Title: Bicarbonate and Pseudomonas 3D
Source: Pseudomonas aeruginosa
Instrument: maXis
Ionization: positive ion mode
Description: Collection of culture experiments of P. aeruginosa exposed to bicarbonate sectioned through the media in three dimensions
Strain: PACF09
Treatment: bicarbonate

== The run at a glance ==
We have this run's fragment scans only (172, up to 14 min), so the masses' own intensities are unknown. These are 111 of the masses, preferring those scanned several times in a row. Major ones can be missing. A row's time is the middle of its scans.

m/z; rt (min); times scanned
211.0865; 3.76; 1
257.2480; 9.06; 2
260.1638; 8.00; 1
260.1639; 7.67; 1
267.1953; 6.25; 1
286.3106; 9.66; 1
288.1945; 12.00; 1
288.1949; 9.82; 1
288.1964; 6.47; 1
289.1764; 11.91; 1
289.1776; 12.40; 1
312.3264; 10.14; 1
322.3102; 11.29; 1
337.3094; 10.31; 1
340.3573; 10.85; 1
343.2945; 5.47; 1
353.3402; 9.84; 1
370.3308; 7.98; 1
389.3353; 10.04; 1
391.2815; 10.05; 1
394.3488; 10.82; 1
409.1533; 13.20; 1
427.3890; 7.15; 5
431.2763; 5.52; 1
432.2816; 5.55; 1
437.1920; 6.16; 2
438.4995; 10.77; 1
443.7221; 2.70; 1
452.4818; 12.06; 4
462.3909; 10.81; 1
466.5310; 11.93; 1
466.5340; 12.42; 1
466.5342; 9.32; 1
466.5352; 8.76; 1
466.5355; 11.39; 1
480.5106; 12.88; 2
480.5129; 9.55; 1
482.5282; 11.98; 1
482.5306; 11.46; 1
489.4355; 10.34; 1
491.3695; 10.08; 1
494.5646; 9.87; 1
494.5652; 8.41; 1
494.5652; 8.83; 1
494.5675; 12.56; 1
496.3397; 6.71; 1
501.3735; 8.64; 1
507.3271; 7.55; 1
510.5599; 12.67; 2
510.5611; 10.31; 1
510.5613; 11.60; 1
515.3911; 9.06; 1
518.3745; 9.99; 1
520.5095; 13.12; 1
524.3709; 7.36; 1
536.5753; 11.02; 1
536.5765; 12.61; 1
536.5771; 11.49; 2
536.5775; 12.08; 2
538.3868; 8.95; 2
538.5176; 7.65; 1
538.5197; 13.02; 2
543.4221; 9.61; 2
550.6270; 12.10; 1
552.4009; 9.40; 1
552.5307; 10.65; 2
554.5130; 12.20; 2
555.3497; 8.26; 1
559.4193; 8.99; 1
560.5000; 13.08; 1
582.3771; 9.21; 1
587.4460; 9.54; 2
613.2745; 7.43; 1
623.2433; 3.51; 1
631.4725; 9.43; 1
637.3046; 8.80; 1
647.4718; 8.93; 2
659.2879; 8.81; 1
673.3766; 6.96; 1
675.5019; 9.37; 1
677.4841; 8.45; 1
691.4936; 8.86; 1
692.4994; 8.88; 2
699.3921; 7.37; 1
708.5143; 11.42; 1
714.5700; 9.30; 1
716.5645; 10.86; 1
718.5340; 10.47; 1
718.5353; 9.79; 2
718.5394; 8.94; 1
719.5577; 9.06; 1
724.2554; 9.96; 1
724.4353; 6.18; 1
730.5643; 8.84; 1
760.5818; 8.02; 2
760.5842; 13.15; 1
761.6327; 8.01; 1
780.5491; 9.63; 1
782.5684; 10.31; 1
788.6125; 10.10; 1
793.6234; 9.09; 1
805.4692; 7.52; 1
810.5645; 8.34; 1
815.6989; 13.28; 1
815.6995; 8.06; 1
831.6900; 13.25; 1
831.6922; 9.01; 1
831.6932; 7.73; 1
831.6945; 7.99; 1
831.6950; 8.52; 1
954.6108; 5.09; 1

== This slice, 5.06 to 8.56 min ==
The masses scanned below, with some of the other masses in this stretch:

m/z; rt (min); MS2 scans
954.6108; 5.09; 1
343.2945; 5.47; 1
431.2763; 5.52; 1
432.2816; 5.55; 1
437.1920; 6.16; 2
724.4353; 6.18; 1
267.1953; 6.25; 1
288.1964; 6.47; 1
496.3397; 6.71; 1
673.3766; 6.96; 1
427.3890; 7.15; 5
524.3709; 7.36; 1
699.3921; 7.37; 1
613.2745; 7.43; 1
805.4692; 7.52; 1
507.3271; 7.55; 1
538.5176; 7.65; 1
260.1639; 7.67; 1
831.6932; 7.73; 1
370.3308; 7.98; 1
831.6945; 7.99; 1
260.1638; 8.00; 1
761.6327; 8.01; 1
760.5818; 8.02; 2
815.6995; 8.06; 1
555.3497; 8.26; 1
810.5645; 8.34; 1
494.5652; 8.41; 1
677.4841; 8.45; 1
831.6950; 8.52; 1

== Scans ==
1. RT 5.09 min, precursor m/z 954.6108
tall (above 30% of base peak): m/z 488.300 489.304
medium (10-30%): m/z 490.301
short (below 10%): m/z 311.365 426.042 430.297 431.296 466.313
The ion is C52H86N2NaO12+. What was isolated is the M+1 isotope of that ion.

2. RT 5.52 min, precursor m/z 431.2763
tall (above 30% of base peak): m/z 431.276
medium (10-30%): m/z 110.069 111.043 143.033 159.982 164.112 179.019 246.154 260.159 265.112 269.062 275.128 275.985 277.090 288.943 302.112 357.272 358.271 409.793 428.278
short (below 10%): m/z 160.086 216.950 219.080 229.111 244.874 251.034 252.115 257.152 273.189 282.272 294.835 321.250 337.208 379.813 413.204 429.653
The ion is C24H40NaO5+. Another ion of the same compound would help confirm this.

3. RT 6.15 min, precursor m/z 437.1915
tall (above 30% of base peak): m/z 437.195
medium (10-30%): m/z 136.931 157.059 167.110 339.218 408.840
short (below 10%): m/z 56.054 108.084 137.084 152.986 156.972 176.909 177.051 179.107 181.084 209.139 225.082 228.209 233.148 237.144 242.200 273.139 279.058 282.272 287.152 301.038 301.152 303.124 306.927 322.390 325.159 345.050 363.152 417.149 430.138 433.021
Ion formula probably C24H30NaO6+. This scan alone may not settle the call.

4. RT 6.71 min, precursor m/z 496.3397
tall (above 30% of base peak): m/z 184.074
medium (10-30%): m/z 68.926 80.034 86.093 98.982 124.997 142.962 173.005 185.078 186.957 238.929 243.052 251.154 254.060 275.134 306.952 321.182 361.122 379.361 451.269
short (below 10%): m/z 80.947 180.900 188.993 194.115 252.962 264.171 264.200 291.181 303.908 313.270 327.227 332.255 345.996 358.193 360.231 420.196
The ion is C24H51NO7P+.

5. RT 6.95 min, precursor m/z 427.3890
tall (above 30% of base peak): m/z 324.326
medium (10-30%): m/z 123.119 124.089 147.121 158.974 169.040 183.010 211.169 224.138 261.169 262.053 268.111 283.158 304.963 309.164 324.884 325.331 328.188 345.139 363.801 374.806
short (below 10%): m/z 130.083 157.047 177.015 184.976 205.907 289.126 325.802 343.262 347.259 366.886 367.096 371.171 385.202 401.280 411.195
Ion formula probably C25H51N2O3+. This scan alone may not settle the call. Much of the strong signal is not assigned to this ion.

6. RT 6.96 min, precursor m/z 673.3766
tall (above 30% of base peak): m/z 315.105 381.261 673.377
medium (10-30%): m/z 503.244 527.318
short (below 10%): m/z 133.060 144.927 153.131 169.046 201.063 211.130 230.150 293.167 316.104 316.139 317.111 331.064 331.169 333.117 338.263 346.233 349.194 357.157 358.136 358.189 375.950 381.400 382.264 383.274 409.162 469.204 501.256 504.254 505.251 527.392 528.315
[M+Na]+ of C32H58O13; a weak lead is Rha-Rha-C10-C10, CCCCCCCC(CC(=O)O)OC(=O)CC(CCCCCCC)OC1OC(C)C(O)C(O)C1OC1OC(C)C(O)C(O)C1O or something close to it. Class: Fatty Acyls.
Fragment ions: 169.046 C6H10NaO4+; 211.130 C10H20NaO3+; 331.169 C23H23O2+; 357.157 C17H25O8+; 383.274 C20H40NaO5+; 469.204 C21H34NaO10+; 501.256 C21H41O13+; 503.244 C22H40NaO11+; 527.318 C26H48NaO9+; 673.377 C32H58NaO13+ precursor

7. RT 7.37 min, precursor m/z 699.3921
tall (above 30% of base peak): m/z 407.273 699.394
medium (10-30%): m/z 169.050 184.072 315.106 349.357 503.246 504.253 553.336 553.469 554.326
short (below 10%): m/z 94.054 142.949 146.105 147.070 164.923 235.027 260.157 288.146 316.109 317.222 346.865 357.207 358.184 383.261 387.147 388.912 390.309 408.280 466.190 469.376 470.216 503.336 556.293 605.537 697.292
The ion is C34H60NaO13+. Class: Fatty Acyls. This scan alone may not settle the call.
Fragment ions: 169.050 C8H9O4+; 260.157 C20H20+•; 357.207 C22H29O4+; 383.261 C18H39O8+; 387.147 C14H27O12+; 503.336 C28H48NaO6+; 699.394 C34H60NaO13+ precursor

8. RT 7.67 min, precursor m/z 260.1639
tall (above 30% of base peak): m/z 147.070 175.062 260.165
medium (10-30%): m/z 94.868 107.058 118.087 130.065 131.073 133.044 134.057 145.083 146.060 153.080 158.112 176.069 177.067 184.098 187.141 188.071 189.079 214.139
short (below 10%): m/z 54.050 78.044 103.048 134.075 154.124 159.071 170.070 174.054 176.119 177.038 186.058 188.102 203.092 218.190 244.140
[M+H]+ of C16H21NO2; a weak lead is 2-heptyl-3-hydroxy-4(1H)-Quinolone, CCCCCCCc1nc2ccccc2c(O)c1O or something close to it.

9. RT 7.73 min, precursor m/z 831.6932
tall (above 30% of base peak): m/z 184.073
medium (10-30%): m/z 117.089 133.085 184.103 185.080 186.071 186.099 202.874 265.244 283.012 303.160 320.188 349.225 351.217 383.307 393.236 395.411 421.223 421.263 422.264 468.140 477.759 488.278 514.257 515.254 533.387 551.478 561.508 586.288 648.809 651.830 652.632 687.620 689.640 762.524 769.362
Tentatively the lipid SM 42:0;O4 (C47H97N2O8P, [M+H-H2O]+).

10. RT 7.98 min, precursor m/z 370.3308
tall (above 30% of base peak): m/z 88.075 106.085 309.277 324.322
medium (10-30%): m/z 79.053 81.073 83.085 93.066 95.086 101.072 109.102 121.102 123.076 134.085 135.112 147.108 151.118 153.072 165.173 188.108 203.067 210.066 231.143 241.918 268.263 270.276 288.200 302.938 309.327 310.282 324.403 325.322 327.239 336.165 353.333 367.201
The ion is C22H44NO3+. Much of the strong signal is not assigned to this ion.

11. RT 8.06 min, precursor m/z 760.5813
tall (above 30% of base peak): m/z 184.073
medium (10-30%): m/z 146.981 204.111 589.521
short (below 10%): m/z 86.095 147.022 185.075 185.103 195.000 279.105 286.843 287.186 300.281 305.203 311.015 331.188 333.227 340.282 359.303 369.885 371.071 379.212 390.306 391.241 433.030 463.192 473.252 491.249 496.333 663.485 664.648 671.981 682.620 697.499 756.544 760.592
Likely the lipid PC 34:1 (C42H82NO8P, [M+H]+).
Fragment ions: 184.073 C5H15NO4P+; 287.186 C15H27O5+; 340.282 C20H38NO3+; 760.592 C42H83NO8P+ precursor

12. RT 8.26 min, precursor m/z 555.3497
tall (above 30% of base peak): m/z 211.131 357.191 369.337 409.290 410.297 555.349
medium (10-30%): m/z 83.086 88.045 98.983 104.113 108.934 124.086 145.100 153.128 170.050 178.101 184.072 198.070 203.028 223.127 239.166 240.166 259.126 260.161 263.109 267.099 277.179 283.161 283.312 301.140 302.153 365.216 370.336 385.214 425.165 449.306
[M+Na]+ of C28H52O9; a weak lead is CCCCCCCCCC(CC(=O)O)OC(=O)CC(CCCCCCC)OC1OC(C)C(O)C(O)C1O or something close to it. Class: Fatty Acyls. This scan alone may not settle the call.
Structure candidates for C28H52O9 [M+Na]+, most likely first: 0.32 CCCCCCCCCC(CC(=O)O)OC(=O)CC(CCCCCCC)OC1OC(C)C(O)C(O)C1O; 0.12 CCCCCCCCCC(CC(=O)OC(CCCCCCC)CC(=O)O)OC1OC(C)C(O)C(O)C1O; 0.56 other
Fragment ions: 83.086 C6H11+; 153.128 C10H17O+; 239.166 C14H23O3+; 263.109 C9H20NaO7+; 357.191 C18H29O7+; 365.216 C17H33O8+; 369.337 C23H45O3+; 409.290 C22H42NaO5+; 555.349 C28H52NaO9+ precursor

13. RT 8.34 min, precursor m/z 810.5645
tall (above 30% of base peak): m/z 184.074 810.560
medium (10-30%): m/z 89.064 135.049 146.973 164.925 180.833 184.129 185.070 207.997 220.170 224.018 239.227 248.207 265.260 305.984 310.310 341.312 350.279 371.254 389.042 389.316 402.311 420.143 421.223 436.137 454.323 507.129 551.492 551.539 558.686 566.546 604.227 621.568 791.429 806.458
Ion formula probably C45H81NO9P+.

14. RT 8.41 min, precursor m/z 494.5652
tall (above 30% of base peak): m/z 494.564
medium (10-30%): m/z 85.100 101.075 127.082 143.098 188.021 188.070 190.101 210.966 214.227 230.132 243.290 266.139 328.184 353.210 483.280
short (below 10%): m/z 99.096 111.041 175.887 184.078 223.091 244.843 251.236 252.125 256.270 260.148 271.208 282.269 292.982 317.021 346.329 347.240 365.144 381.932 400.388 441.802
Ion formula probably C34H72N+. This scan alone may not settle the call. Much of the strong signal is not assigned to this ion.

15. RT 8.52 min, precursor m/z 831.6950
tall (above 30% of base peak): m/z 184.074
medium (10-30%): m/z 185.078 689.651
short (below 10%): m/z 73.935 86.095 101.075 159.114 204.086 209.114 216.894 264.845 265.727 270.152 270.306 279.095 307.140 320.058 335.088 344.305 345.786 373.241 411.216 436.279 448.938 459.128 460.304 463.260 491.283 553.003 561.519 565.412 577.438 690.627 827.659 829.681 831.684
Ion formula probably C47H96N2O7P+.
Fragment ions: 86.095 C5H12N+; 307.140 C12H24N2O5P+; 436.279 C21H43NO6P+

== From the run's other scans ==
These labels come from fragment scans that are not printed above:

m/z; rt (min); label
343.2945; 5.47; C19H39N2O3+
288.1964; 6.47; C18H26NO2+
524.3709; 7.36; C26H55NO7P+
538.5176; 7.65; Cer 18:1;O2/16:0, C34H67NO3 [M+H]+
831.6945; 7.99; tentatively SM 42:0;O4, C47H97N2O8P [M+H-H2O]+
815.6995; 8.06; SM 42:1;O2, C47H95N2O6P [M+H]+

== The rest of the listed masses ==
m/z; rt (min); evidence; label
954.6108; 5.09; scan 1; perhaps an isotope peak of C52H86N2NaO12+
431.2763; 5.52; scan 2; probably C24H40NaO5+
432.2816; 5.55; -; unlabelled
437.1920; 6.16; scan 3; tentatively C24H30NaO6+
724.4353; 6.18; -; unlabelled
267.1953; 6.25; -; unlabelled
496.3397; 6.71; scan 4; probably C24H51NO7P+
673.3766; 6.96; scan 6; tentatively Rha-Rha-C10-C10 or an isomer, C32H58O13 [M+Na]+
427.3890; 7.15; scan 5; tentatively C25H51N2O3+ (the spectrum may be mixed)
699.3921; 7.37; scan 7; probably C34H60NaO13+
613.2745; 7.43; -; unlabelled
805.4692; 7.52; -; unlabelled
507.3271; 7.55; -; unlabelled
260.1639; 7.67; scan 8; tentatively 2-heptyl-3-hydroxy-4(1H)-Quinolone or an isomer, C16H21NO2 [M+H]+
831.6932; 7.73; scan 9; tentatively SM 42:0;O4, C47H97N2O8P [M+H-H2O]+
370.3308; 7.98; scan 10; probably C22H44NO3+ (the spectrum may be mixed)
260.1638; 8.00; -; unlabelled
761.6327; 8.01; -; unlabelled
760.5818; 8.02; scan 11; likely PC 34:1, C42H82NO8P [M+H]+
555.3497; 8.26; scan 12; tentatively CCCCCCCCCC(CC(=O)O)OC(=O)CC(CCCCCCC)OC1OC(C)C(O)C(O)C1O or an isomer, C28H52O9 [M+Na]+
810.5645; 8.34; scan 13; tentatively C45H81NO9P+
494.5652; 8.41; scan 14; tentatively C34H72N+ (the spectrum may be mixed)
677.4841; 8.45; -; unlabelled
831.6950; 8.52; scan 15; tentatively C47H96N2O7P+